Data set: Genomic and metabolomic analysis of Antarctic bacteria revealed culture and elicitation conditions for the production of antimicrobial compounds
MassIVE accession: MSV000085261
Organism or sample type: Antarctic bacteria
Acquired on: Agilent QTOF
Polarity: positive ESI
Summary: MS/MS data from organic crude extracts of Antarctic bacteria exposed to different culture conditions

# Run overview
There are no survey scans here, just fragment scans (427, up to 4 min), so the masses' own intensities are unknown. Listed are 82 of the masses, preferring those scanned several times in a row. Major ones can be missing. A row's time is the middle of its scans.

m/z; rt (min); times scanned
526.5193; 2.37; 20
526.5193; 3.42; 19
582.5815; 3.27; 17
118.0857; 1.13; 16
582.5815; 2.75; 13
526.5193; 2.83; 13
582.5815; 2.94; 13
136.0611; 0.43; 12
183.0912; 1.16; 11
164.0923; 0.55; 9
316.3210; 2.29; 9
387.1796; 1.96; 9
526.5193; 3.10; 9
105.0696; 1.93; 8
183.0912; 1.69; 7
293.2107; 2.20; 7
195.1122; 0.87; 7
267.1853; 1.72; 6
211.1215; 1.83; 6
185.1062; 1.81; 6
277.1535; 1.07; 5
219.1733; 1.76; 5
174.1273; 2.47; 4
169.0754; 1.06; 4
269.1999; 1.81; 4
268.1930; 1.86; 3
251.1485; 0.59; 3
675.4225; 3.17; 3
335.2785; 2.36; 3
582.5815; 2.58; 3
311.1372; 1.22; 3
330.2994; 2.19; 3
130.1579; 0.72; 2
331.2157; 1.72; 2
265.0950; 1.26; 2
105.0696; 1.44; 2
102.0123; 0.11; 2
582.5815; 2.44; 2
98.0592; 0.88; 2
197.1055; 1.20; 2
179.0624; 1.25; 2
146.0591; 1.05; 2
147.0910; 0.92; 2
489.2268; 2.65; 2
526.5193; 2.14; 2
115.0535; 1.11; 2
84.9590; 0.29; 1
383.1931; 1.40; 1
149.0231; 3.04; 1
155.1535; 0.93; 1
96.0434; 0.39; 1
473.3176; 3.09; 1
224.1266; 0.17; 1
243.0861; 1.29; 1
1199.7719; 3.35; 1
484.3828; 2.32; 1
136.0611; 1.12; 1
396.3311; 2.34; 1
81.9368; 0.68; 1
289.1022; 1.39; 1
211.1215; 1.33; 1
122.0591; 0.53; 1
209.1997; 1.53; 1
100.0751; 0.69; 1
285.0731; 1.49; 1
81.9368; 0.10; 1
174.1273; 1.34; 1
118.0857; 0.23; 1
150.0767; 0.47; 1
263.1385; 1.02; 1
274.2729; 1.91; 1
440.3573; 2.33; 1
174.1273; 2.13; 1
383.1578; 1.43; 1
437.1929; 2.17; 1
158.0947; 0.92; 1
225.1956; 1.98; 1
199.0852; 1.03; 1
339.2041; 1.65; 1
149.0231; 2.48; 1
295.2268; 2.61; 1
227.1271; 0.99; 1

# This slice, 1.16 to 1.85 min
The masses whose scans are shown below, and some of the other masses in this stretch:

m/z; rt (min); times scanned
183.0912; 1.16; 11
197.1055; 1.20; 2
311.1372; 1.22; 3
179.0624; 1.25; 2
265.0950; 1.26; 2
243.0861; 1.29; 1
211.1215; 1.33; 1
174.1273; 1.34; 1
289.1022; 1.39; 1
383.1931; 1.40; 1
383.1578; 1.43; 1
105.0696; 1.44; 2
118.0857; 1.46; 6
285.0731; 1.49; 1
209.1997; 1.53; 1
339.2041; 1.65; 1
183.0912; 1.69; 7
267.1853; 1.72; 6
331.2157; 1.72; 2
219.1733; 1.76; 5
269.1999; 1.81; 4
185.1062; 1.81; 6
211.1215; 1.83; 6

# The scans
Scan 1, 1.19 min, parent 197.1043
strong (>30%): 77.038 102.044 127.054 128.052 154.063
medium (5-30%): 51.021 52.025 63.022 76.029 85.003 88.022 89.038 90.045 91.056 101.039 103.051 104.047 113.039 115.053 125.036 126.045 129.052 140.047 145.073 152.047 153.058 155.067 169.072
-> Ion C13H13N2+, likely [M+H]+ of C13H12N2; structure open. Confidence 0.82.
Fragment ions:
m/z 51.021 C4H3+
m/z 63.022 C5H3+
m/z 77.038 C6H5+
m/z 89.038 C7H5+
m/z 101.039 C8H5+ loss of C5H8N2
m/z 113.039 C9H5+ loss of C4H8N2
m/z 115.053 C9H7+ loss of C4H6N2
m/z 127.054 C10H7+ loss of C3H6N2
m/z 140.047 C10H6N+ loss of C3H7N
m/z 152.047 C11H6N+ loss of C2H7N

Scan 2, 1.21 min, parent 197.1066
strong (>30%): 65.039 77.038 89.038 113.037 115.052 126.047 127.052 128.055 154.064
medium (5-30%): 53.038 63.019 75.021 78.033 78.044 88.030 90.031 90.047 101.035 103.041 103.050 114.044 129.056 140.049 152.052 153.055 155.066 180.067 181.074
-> Ion C13H13N2+, likely [M+H]+ of C13H12N2; structure open. Confidence 0.82.
Fragment ions:
m/z 53.038 C4H5+
m/z 65.039 C5H5+
m/z 77.038 C6H5+
m/z 78.033 C5H4N+
m/z 89.038 C7H5+
m/z 113.037 C9H5+ loss of C4H8N2
m/z 127.052 C10H7+ loss of C3H6N2
m/z 140.049 C10H6N+ loss of C3H7N
m/z 154.064 C11H8N+ loss of C2H5N
m/z 181.074 C12H9N2+ loss of CH4

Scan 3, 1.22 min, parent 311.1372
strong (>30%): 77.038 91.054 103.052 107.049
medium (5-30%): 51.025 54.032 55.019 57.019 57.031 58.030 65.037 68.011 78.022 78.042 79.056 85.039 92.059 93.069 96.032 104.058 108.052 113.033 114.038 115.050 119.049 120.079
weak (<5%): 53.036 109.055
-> [M+H]+ of C18H18N2O3; a weak lead is cyclo(L-Tyr-Phe), O=C1NC(Cc2ccc(O)cc2)C(=O)NC1Cc1ccccc1 or something close to it. Confidence 0.51. Likely class: Carboxylic acids and derivatives.
Fragment ions:
m/z 54.032 C3H4N+
m/z 55.019 C3H3O+
m/z 58.030 C2H4NO+
m/z 65.037 C5H5+
m/z 68.011 C3H2NO+
m/z 77.038 C6H5+
m/z 85.039 C3H5N2O+
m/z 91.054 C7H7+
m/z 93.069 C7H9+
m/z 107.049 C7H7O+
m/z 113.033 C4H5N2O2+
m/z 115.050 C4H7N2O2+
m/z 119.049 C8H7O+
m/z 120.079 C8H10N+
Ranked candidates for C18H18N2O3 [M+H]+:
0.33 cyclo(L-Tyr-Phe), O=C1NC(Cc2ccc(O)cc2)C(=O)NC1Cc1ccccc1
0.67 not listed

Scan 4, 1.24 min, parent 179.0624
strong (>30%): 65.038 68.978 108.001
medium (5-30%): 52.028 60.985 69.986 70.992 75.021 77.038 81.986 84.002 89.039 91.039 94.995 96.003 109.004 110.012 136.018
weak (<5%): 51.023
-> [M+H]+ of C9H10N2S; best candidate, uncertain: N,N-dimethyl-1,3-benzothiazol-2-amine, CN(C)c1nc2ccccc2s1. Confidence 0.60.
Fragment ions:
m/z 51.023 C4H3+
m/z 65.038 C5H5+
m/z 68.978 C3HS+
m/z 77.038 C6H5+
m/z 89.039 C7H5+ loss of C2H6N2S
m/z 94.995 C5H3S+ loss of C4H8N2
Ranked candidates for C9H10N2S [M+H]+:
0.60 N,N-dimethyl-1,3-benzothiazol-2-amine, CN(C)c1nc2ccccc2s1
0.40 not listed

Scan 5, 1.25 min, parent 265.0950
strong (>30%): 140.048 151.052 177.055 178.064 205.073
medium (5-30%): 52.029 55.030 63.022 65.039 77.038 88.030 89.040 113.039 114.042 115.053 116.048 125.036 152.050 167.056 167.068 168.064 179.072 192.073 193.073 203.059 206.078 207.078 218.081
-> Ion C16H13N2O2+, likely [M+H]+ of C16H12N2O2; structure open. This scan alone may not settle the call. Confidence 0.85.
Fragment ions:
m/z 55.030 C2H3N2+
m/z 63.022 C5H3+
m/z 65.039 C5H5+
m/z 77.038 C6H5+
m/z 89.040 C7H5+
m/z 113.039 C9H5+
m/z 115.053 C9H7+
m/z 116.048 C8H6N+
m/z 140.048 C10H6N+
m/z 151.052 C12H7+
m/z 152.050 C11H6N+
m/z 178.064 C13H8N+ loss of C3H5NO2
m/z 205.073 C14H9N2+ loss of C2H4O2

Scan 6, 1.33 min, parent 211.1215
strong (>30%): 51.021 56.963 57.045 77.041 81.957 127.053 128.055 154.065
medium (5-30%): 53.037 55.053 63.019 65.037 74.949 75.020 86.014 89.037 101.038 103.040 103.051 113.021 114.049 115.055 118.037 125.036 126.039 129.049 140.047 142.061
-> Composition C14H15N2+; not identified further. This scan alone may not settle the call. Much of the strong signal is not assigned to this ion.

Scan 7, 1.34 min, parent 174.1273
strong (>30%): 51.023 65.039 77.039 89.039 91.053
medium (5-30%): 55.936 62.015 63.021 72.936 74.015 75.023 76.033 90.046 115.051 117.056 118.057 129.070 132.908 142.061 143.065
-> [M+H]+ of C12H15N; best candidate, uncertain: 2,2,4-Trimethyl-1,2-dihydroquinoline, CC1=CC(C)(C)Nc2ccccc21. Confidence 0.54.
Fragment ions:
m/z 51.023 C4H3+
m/z 65.039 C5H5+
m/z 77.039 C6H5+ loss of C6H11N
m/z 89.039 C7H5+ loss of C5H11N
m/z 91.053 C7H7+ loss of C5H9N
m/z 129.070 C10H9+ loss of C2H7N
Ranked candidates for C12H15N [M+H]+:
0.54 2,2,4-Trimethyl-1,2-dihydroquinoline, CC1=CC(C)(C)Nc2ccccc21
0.46 not listed

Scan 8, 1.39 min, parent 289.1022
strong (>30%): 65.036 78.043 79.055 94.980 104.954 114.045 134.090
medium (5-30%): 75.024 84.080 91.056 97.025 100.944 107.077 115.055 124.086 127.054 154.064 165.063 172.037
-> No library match. No formula scored well. Low-mass fragments fit 127.054 C10H7+, 84.080 C5H10N+, 79.055 C6H7+. Possible markers: 84.080 (lysine or pipecolate immonium).

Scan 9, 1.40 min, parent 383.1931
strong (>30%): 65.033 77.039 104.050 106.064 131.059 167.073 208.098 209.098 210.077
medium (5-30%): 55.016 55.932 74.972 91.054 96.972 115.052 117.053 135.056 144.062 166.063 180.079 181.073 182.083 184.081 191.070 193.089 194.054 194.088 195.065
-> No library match. No formula scored well. Low-mass fragments fit 117.053 C5H9O3+, 104.050 C7H6N+, 77.039 C6H5+.

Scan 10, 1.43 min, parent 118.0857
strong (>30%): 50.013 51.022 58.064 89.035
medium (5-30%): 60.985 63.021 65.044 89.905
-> Composition C5H12NO2+; not identified further. Confidence 0.96.
Fragment ions:
m/z 51.022 C4H3+
m/z 58.064 C3H8N+ loss of C2H4O2

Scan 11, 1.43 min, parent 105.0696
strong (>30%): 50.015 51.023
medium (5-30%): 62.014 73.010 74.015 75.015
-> Composition C8H9+; not identified further. Confidence 1.00.
Fragment ions:
m/z 51.023 C4H3+ loss of C4H6

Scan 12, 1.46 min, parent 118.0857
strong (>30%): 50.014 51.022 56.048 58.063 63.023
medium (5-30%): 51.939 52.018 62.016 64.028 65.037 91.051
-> Best ion formula, uncertain: C5H12NO2+.

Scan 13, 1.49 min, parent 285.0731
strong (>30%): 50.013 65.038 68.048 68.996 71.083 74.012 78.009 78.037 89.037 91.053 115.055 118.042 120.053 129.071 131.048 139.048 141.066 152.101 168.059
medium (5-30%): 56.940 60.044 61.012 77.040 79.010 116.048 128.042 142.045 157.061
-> Best ion formula, uncertain: C16H13O5+.

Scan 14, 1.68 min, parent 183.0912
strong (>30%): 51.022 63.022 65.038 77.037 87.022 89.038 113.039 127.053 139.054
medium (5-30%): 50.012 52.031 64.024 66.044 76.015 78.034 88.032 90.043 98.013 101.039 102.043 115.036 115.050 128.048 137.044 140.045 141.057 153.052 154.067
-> Composition C12H11N2+; not identified further. Confidence 1.00.
Fragment ions:
m/z 51.022 C4H3+
m/z 63.022 C5H3+
m/z 65.038 C5H5+
m/z 77.037 C6H5+
m/z 78.034 C5H4N+
m/z 89.038 C7H5+ loss of C5H6N2
m/z 101.039 C8H5+ loss of C4H6N2
m/z 113.039 C9H5+ loss of C3H6N2
m/z 127.053 C10H7+ loss of C2H4N2
m/z 128.048 C9H6N+ loss of C3H5N
m/z 139.054 C11H7+ loss of CH4N2

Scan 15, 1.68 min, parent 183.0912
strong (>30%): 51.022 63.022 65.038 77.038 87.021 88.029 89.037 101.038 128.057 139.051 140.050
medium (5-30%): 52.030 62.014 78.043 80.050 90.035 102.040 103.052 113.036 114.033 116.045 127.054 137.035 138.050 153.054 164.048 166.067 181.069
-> Composition C12H11N2+; not identified further. Confidence 1.00.
Fragment ions:
m/z 51.022 C4H3+
m/z 63.022 C5H3+
m/z 65.038 C5H5+
m/z 77.038 C6H5+
m/z 80.050 C5H6N+
m/z 89.037 C7H5+ loss of C5H6N2
m/z 90.035 C6H4N+ loss of C6H7N
m/z 101.038 C8H5+ loss of C4H6N2
m/z 127.054 C10H7+ loss of C2H4N2
m/z 140.050 C10H6N+ loss of C2H5N

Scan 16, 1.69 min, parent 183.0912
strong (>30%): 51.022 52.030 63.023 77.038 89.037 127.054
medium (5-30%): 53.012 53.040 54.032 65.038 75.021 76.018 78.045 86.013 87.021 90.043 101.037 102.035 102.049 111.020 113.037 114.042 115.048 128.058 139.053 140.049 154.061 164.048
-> Ion C12H11N2+, likely [M+H]+ of C12H10N2; structure open. Confidence 0.95.
Fragment ions:
m/z 51.022 C4H3+
m/z 53.012 C2HN2+
m/z 53.040 C4H5+
m/z 54.032 C3H4N+
m/z 63.023 C5H3+
m/z 65.038 C5H5+
m/z 77.038 C6H5+
m/z 89.037 C7H5+ loss of C5H6N2
m/z 101.037 C8H5+ loss of C4H6N2
m/z 113.037 C9H5+ loss of C3H6N2
m/z 127.054 C10H7+ loss of C2H4N2
m/z 139.053 C11H7+ loss of CH4N2
m/z 140.049 C10H6N+ loss of C2H5N
Ranked candidates for C12H10N2 [M+H]+:
0.07 5,10-dihydrophenazine, c1ccc2c(c1)Nc1ccccc1N2
0.05 9H-carbazol-3-amine, Nc1ccc2[nH]c3ccccc3c2c1
0.88 not listed

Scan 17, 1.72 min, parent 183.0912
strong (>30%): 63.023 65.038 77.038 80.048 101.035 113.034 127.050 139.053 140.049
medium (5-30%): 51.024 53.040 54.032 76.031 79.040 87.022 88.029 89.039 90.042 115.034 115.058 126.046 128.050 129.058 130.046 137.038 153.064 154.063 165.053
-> Ion C12H11N2+, likely [M+H]+ of C12H10N2; structure open. Confidence 0.91.
Fragment ions:
m/z 51.024 C4H3+
m/z 53.040 C4H5+
m/z 54.032 C3H4N+
m/z 63.023 C5H3+
m/z 65.038 C5H5+
m/z 77.038 C6H5+
m/z 80.048 C5H6N+
m/z 89.039 C7H5+ loss of C5H6N2
m/z 128.050 C9H6N+ loss of C3H5N
m/z 139.053 C11H7+ loss of CH4N2
m/z 140.049 C10H6N+ loss of C2H5N
m/z 154.063 C11H8N+ loss of CH3N
Ranked candidates for C12H10N2 [M+H]+:
0.15 5,10-dihydrophenazine, c1ccc2c(c1)Nc1ccccc1N2
0.85 not listed

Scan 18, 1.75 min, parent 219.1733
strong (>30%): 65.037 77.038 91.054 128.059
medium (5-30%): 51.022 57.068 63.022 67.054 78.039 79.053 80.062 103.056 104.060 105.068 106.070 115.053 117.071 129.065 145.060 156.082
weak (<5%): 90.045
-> Composition C15H23O+; not identified further. Confidence 0.99.
Fragment ions:
m/z 51.022 C4H3+
m/z 57.068 C4H9+
m/z 63.022 C5H3+
m/z 65.037 C5H5+
m/z 67.054 C5H7+
m/z 77.038 C6H5+
m/z 79.053 C6H7+
m/z 91.054 C7H7+
m/z 115.053 C9H7+

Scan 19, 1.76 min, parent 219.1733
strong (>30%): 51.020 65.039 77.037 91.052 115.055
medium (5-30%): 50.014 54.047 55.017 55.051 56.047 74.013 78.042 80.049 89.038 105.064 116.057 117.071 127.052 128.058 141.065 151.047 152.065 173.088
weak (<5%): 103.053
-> Composition C15H23O+; not identified further. Confidence 0.99.
Fragment ions:
m/z 55.017 C3H3O+
m/z 65.039 C5H5+
m/z 77.037 C6H5+
m/z 89.038 C7H5+
m/z 91.052 C7H7+
m/z 103.053 C8H7+
m/z 115.055 C9H7+
m/z 117.071 C9H9+

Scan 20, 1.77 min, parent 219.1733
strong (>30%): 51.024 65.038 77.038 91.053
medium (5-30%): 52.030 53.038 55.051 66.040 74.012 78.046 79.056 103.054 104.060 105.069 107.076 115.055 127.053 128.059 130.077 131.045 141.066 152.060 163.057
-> Composition C15H23O+; not identified further. Confidence 0.99.
Fragment ions:
m/z 51.024 C4H3+
m/z 53.038 C4H5+
m/z 65.038 C5H5+
m/z 77.038 C6H5+
m/z 91.053 C7H7+
m/z 103.054 C8H7+
m/z 105.069 C8H9+
m/z 115.055 C9H7+

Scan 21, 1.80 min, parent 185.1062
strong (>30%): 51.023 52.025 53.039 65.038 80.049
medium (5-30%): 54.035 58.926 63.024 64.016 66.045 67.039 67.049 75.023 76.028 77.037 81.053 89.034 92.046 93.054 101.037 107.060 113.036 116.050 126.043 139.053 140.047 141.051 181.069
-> Ion C12H13N2+, likely [M+H]+ of C12H12N2; structure open. Confidence 0.96.
Fragment ions:
m/z 51.023 C4H3+
m/z 53.039 C4H5+
m/z 54.035 C3H4N+
m/z 63.024 C5H3+
m/z 64.016 C4H2N+
m/z 65.038 C5H5+
m/z 77.037 C6H5+
m/z 80.049 C5H6N+
m/z 101.037 C8H5+ loss of C4H8N2
m/z 107.060 C6H7N2+ loss of C6H6
m/z 116.050 C8H6N+ loss of C4H7N
m/z 139.053 C11H7+ loss of CH6N2

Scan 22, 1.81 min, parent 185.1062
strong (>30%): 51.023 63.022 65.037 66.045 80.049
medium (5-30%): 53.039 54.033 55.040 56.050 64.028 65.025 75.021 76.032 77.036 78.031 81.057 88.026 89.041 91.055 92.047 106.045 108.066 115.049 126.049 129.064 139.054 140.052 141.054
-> Ion C12H13N2+, likely [M+H]+ of C12H12N2; structure open. Confidence 0.96.
Fragment ions:
m/z 51.023 C4H3+
m/z 53.039 C4H5+
m/z 54.033 C3H4N+
m/z 56.050 C3H6N+
m/z 63.022 C5H3+
m/z 65.037 C5H5+
m/z 80.049 C5H6N+
m/z 91.055 C7H7+ loss of C5H6N2
m/z 139.054 C11H7+ loss of CH6N2
Ranked candidates for C12H12N2 [M+H]+:
0.21 N-Phenyl-1,4-benzenediamine, Nc1ccc(Nc2ccccc2)cc1
0.04 2-N-phenylbenzene-1,2-diamine, Nc1ccccc1Nc1ccccc1
0.75 not listed

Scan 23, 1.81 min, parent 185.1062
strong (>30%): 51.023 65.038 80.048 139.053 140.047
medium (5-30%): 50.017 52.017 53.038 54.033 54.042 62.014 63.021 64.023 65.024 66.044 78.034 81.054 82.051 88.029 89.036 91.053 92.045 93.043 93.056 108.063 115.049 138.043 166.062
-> Ion C12H13N2+, likely [M+H]+ of C12H12N2; structure open. Confidence 0.97.
Fragment ions:
m/z 51.023 C4H3+
m/z 52.017 C3H2N+
m/z 53.038 C4H5+
m/z 54.033 C3H4N+
m/z 63.021 C5H3+
m/z 65.038 C5H5+
m/z 78.034 C5H4N+
m/z 80.048 C5H6N+
m/z 91.053 C7H7+ loss of C5H6N2
m/z 93.043 C5H5N2+ loss of C7H8
m/z 139.053 C11H7+ loss of CH6N2

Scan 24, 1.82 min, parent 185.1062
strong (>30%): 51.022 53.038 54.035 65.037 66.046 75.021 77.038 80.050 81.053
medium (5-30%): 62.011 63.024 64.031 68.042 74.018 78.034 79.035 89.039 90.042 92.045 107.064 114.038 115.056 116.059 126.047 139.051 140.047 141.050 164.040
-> Ion C12H13N2+, likely [M+H]+ of C12H12N2; structure open. Confidence 0.96.
Fragment ions:
m/z 51.022 C4H3+
m/z 53.038 C4H5+
m/z 54.035 C3H4N+
m/z 63.024 C5H3+
m/z 65.037 C5H5+
m/z 77.038 C6H5+
m/z 78.034 C5H4N+
m/z 80.050 C5H6N+
m/z 89.039 C7H5+ loss of C5H8N2

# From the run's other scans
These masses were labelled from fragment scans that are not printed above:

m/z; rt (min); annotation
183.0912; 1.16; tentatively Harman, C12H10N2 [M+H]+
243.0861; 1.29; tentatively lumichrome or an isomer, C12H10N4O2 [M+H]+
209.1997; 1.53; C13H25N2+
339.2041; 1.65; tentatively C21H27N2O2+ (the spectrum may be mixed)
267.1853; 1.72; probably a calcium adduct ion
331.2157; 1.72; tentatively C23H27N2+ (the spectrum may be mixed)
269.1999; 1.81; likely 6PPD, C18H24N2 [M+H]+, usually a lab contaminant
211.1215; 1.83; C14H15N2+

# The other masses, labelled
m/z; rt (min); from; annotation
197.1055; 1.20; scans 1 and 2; probably C13H12N2 [M+H]+
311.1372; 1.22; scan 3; tentatively cyclo(L-Tyr-Phe) or an isomer, C18H18N2O3 [M+H]+
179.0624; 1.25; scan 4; tentatively N,N-dimethyl-1,3-benzothiazol-2-amine, C9H10N2S [M+H]+, usually a lab contaminant
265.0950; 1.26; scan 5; probably C16H12N2O2 [M+H]+
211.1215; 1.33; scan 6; probably C14H15N2+ (the spectrum may be mixed)
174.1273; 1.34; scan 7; tentatively 2,2,4-Trimethyl-1,2-dihydroquinoline, C12H15N [M+H]+, usually a lab contaminant
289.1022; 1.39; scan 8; not assigned
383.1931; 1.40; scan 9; not assigned
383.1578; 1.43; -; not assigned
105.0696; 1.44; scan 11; C8H9+
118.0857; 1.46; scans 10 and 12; C5H12NO2+
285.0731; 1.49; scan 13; tentatively C16H13O5+
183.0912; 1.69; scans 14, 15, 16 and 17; probably C12H10N2 [M+H]+
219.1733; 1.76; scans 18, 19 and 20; C15H23O+
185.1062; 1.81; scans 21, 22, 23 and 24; probably C12H12N2 [M+H]+